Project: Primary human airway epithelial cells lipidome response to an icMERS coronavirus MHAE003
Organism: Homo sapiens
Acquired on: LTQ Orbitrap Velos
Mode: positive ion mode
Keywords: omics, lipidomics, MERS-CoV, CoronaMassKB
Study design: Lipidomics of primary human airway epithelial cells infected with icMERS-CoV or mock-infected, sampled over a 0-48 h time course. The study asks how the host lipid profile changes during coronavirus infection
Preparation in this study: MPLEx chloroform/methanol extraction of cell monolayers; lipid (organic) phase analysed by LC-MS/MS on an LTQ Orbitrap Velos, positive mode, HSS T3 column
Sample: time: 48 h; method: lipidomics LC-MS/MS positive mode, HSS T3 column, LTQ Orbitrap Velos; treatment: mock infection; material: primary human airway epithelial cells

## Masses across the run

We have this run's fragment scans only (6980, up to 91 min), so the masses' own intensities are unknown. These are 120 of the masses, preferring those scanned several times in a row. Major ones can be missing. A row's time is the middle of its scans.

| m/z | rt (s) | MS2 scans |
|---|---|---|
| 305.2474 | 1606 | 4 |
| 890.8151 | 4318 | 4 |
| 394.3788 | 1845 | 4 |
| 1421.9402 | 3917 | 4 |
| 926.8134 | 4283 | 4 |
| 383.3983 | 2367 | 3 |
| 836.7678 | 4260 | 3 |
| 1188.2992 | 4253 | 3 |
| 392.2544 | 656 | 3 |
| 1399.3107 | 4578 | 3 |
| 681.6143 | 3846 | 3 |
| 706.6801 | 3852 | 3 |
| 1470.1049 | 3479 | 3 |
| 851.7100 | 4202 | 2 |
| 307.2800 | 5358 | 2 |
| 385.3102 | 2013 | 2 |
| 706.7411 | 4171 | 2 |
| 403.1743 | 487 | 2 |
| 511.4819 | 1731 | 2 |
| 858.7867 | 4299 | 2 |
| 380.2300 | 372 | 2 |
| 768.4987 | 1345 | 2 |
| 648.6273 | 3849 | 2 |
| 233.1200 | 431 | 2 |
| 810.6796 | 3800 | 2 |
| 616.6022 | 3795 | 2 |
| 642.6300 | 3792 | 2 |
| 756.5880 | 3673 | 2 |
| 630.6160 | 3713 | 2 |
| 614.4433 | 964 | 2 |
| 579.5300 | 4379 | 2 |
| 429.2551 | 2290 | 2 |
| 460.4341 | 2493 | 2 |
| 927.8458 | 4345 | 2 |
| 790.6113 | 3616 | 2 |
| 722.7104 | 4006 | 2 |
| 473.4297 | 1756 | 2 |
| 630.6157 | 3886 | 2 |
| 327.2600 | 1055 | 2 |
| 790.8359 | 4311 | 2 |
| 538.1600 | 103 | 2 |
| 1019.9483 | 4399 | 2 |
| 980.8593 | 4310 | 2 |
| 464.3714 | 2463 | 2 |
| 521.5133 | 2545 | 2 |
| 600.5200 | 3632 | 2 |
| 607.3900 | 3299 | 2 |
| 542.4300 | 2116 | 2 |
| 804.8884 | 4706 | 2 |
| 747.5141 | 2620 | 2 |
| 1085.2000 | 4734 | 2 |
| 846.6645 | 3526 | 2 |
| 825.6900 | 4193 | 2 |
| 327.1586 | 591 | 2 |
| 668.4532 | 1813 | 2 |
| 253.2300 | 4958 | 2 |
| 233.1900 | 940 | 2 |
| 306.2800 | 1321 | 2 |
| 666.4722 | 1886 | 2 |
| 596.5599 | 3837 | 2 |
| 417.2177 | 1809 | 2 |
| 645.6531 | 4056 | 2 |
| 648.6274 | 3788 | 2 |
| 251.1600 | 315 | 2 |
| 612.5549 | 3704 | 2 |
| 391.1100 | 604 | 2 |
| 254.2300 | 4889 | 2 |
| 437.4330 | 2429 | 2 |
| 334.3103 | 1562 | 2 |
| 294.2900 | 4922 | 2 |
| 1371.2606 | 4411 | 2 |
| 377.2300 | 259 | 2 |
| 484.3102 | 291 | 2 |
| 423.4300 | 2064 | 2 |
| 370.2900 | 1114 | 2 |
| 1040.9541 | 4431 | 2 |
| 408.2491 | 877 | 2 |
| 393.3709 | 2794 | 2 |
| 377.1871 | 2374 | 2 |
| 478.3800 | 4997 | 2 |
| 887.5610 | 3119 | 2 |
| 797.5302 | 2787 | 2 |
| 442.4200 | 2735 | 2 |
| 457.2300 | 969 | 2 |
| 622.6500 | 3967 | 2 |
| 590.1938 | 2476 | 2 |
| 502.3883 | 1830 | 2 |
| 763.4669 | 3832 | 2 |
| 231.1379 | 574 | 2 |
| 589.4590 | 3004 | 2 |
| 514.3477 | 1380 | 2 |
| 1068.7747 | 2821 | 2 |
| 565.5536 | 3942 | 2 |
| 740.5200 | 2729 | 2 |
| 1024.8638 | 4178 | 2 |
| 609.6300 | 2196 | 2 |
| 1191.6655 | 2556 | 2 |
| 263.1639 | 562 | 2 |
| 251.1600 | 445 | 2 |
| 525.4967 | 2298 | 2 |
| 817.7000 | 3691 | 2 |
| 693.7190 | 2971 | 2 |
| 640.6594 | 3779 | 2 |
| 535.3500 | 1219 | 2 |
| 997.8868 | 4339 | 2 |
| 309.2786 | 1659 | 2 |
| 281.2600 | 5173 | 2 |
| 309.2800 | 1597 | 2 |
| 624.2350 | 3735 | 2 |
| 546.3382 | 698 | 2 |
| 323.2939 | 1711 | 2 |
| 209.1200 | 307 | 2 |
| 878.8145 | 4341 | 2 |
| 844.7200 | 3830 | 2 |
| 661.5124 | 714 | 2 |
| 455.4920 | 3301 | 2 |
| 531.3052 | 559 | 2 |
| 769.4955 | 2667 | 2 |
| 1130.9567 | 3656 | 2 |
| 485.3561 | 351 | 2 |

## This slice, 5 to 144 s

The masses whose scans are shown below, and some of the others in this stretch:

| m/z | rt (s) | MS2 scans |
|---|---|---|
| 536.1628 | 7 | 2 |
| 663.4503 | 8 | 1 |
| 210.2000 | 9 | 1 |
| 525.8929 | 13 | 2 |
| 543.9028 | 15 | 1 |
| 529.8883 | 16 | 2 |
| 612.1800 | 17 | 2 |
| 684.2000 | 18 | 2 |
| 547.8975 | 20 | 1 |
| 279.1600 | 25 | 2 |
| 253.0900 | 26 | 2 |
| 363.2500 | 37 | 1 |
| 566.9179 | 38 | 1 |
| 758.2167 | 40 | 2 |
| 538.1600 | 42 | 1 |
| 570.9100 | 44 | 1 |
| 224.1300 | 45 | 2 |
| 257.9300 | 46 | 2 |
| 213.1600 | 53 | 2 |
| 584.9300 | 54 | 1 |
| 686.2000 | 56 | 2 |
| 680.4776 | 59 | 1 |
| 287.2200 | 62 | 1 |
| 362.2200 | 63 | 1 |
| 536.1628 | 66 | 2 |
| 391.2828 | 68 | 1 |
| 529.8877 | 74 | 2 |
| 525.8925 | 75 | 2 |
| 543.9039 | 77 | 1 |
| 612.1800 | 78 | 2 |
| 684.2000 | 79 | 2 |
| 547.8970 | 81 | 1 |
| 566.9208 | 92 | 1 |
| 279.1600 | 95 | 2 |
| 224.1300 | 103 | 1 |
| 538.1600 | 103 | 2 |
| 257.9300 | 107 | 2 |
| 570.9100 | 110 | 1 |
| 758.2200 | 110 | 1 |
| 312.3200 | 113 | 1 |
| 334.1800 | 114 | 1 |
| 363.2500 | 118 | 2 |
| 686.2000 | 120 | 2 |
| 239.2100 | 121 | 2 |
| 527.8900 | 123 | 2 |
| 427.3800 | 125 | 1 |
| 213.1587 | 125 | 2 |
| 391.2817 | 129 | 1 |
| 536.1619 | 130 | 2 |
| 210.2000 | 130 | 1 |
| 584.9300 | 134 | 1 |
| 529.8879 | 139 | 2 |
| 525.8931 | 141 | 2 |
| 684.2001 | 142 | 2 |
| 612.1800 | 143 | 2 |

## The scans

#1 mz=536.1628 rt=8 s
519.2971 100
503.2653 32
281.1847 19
Ion formula probably C26H26F4N3O3S+. A better scan would help confirm this. Much of the strong signal is not assigned to this ion.

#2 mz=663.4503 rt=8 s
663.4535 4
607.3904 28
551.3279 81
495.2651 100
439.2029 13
[M+H]+ of C42H63O4P, probably Tris(2,4-di-tert-butylphenyl)phosphate, CC(C)(C)c1ccc(OP(=O)(Oc2ccc(C(C)(C)C)cc2C(C)(C)C)Oc2ccc(C(C)(C)C)cc2C(C)(C)C)c(C(C)(C)C)c1. Confidence 0.80.
Peaks:
  663.4535 = precursor
  607.3904 = C38H56O4P+
  551.3279 = C34H48O4P+
  495.2651 = C30H40O4P+
  439.2029 = C26H32O4P+
Chance of each structure for C42H63O4P [M+H]+:
  80% Tris(2,4-di-tert-butylphenyl)phosphate, CC(C)(C)c1ccc(OP(=O)(Oc2ccc(C(C)(C)C)cc2C(C)(C)C)Oc2ccc(C(C)(C)C)cc2C(C)(C)C)c(C(C)(C)C)c1
  4% tris(3,5-ditert-butylphenyl) phosphate, CC(C)(C)c1cc(OP(=O)(Oc2cc(C(C)(C)C)cc(C(C)(C)C)c2)Oc2cc(C(C)(C)C)cc(C(C)(C)C)c2)cc(C(C)(C)C)c1
  16% none of these

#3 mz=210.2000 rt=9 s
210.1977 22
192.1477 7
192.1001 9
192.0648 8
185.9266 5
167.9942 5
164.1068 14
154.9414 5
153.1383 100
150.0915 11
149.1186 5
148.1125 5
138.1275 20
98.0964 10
Unknown.

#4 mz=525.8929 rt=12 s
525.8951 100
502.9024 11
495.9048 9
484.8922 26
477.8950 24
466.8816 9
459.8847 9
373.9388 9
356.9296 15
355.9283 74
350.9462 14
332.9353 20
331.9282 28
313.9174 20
Likely inorganic or metal-containing ion. Confidence 0.80.

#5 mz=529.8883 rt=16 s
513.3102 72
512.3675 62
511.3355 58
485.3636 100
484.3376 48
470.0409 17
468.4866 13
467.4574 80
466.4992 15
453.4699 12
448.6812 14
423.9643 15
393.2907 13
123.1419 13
Likely inorganic or metal-containing ion. A better scan would help confirm this. Confidence 0.78.

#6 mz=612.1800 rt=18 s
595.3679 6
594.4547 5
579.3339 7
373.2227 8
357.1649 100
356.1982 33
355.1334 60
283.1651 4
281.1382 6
Likely siloxane background ion. A better scan would help confirm this. Confidence 0.81.

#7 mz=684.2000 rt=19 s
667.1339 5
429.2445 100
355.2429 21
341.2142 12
Likely siloxane background ion. A better scan would help confirm this. Confidence 0.93.

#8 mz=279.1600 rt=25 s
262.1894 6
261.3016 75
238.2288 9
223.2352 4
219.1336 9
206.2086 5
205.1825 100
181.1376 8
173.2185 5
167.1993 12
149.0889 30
Ion formula probably C16H23O4+. A better scan would help confirm this. Much of the strong signal is not assigned to this ion.

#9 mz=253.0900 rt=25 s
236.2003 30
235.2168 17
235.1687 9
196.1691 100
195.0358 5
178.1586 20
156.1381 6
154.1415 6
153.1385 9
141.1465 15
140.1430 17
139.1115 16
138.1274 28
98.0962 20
Not annotated.

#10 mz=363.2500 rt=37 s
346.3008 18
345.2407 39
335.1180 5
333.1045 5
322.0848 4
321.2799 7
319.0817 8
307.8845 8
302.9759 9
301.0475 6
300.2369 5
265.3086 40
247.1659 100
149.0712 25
Ion formula probably C22H35O4+. A better scan would help confirm this. Much of the strong signal is not assigned to this ion.

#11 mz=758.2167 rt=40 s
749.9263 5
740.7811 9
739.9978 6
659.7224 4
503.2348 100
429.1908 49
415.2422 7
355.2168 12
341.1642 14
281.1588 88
Likely siloxane background ion. A better scan would help confirm this. Confidence 0.93.

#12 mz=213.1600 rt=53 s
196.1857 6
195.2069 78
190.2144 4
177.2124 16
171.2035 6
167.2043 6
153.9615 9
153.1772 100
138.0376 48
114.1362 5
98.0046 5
Composition C11H21N2O2+; not identified further. A better scan would help confirm this. Much of the strong signal is not assigned to this ion.

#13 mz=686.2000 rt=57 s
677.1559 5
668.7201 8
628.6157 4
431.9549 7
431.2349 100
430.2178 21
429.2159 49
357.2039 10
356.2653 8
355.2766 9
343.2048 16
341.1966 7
Likely siloxane background ion. A better scan would help confirm this. Confidence 0.93.

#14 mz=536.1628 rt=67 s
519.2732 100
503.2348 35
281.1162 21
Likely siloxane background ion. A better scan would help confirm this. Confidence 0.93.

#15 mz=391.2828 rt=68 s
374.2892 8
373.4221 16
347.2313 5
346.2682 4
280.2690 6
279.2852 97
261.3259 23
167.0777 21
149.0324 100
Ion formula probably C24H39O4+. A better scan would help confirm this. Much of the strong signal is not assigned to this ion.

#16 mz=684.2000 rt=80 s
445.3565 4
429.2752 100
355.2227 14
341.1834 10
Likely siloxane background ion. A better scan would help confirm this. Confidence 0.93.

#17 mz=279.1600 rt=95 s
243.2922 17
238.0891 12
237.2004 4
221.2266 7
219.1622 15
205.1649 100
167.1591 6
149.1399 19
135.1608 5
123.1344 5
Ion formula probably C16H23O4+. A better scan would help confirm this. Much of the strong signal is not assigned to this ion.

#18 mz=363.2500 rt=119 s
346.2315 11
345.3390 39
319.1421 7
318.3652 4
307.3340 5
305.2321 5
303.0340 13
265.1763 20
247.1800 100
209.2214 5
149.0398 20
Ion formula probably C22H35O4+. A better scan would help confirm this. Much of the strong signal is not assigned to this ion.

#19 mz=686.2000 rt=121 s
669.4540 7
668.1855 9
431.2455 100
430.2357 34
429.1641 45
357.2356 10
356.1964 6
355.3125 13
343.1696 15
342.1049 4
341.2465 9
Likely siloxane background ion. A better scan would help confirm this. Confidence 0.93.

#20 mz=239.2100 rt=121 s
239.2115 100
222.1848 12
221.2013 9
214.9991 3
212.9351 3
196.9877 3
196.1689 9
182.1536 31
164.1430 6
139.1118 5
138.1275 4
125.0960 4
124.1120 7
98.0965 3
Composition C14H27N2O+; not identified further. Confidence 0.95.
Peaks:
  239.2115 = precursor
  222.1848 = C14H24NO+
  221.2013 = C14H25N2+
  196.1689 = C12H22NO+
  182.1536 = C11H20NO+
  164.1430 = C11H18N+
  139.1118 = C9H15O+
  138.1275 = C9H16N+
  125.0960 = C8H13O+
  124.1120 = C8H14N+
  98.0965 = C6H12N+

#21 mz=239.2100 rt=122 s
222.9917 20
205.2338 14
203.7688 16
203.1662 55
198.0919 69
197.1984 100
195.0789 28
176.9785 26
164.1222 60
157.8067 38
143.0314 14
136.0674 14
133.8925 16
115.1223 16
Composition C14H27N2O+; not identified further. A better scan would help confirm this. Much of the strong signal is not assigned to this ion.

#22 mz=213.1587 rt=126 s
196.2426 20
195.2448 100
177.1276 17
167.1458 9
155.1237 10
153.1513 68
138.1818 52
Composition C11H21N2O2+; not identified further. A better scan would help confirm this. Much of the strong signal is not assigned to this ion.

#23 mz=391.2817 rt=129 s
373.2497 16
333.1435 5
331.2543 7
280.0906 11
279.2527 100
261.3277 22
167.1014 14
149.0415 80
Ion formula probably C24H39O4+. A better scan would help confirm this. Much of the strong signal is not assigned to this ion.

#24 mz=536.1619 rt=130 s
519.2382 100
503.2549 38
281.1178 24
Likely siloxane background ion. A better scan would help confirm this. Confidence 0.93.

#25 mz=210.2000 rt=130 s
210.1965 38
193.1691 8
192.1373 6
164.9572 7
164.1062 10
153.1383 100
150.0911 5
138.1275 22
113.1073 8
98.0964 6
Unknown.

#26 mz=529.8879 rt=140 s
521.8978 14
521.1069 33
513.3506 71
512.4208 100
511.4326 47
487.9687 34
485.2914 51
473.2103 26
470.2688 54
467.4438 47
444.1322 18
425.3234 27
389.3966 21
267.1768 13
Likely inorganic or metal-containing ion. A better scan would help confirm this. Confidence 0.78.

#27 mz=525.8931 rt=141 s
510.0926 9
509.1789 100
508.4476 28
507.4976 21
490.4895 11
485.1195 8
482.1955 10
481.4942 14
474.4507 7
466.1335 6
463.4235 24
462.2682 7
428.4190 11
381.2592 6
Likely inorganic or metal-containing ion. A better scan would help confirm this. Confidence 0.78.

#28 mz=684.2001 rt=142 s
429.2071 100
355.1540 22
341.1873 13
Likely siloxane background ion. A better scan would help confirm this. Confidence 0.93.

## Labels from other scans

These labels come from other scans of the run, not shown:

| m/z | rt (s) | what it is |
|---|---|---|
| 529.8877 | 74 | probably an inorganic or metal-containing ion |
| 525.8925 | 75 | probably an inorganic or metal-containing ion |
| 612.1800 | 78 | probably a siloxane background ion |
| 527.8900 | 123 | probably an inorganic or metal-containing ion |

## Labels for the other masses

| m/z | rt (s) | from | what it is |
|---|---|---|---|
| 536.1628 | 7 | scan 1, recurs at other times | tentatively C26H26F4N3O3S+ (the spectrum may be mixed) (perhaps background, or a peak's tail) |
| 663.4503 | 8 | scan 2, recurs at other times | likely Tris(2,4-di-tert-butylphenyl)phosphate, C42H63O4P [M+H]+, usually a lab contaminant (perhaps background, or a peak's tail) |
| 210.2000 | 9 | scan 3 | unknown |
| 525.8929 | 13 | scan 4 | probably an inorganic or metal-containing ion |
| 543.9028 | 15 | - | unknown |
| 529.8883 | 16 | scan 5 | probably an inorganic or metal-containing ion |
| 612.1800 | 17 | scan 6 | probably a siloxane background ion |
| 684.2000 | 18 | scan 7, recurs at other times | probably a siloxane background ion (perhaps background, or a peak's tail) |
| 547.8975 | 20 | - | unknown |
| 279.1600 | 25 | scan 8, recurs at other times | tentatively C16H23O4+ (the spectrum may be mixed) (perhaps background, or a peak's tail) |
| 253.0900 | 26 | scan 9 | unknown |
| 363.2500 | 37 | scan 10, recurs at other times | tentatively C22H35O4+ (the spectrum may be mixed) (perhaps background, or a peak's tail) |
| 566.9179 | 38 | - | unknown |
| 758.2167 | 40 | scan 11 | probably a siloxane background ion |
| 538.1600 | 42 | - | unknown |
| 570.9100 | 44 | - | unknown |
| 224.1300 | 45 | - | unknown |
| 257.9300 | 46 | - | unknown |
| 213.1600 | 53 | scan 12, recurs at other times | probably C11H21N2O2+ (the spectrum may be mixed) (perhaps background, or a peak's tail) |
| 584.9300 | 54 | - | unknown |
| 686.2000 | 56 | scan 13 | probably a siloxane background ion |
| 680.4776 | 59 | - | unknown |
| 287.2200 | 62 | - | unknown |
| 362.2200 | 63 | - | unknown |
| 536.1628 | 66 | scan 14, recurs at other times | probably a siloxane background ion (perhaps background, or a peak's tail) |
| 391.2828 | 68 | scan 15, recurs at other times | tentatively C24H39O4+ (the spectrum may be mixed) (perhaps background, or a peak's tail) |
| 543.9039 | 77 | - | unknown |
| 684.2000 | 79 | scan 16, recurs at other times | probably a siloxane background ion (perhaps background, or a peak's tail) |
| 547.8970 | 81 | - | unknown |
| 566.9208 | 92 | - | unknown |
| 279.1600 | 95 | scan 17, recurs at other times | tentatively C16H23O4+ (the spectrum may be mixed) (perhaps background, or a peak's tail) |
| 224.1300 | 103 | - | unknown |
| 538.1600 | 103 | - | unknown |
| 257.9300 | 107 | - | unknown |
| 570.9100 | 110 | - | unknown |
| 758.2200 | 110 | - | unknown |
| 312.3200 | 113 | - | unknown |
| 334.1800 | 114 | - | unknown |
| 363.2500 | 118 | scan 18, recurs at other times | tentatively C22H35O4+ (the spectrum may be mixed) (perhaps background, or a peak's tail) |
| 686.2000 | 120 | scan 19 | probably a siloxane background ion |
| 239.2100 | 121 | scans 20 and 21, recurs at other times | C14H27N2O+ (perhaps background, or a peak's tail) |
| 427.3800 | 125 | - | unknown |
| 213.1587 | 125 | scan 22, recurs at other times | probably C11H21N2O2+ (the spectrum may be mixed) (perhaps background, or a peak's tail) |
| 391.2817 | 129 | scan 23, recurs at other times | tentatively C24H39O4+ (the spectrum may be mixed) (perhaps background, or a peak's tail) |
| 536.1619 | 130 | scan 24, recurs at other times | probably a siloxane background ion (perhaps background, or a peak's tail) |
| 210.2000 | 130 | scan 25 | unknown |
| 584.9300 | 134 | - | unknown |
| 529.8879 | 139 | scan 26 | probably an inorganic or metal-containing ion |
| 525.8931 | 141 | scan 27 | probably an inorganic or metal-containing ion |
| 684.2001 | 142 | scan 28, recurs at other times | probably a siloxane background ion (perhaps background, or a peak's tail) |
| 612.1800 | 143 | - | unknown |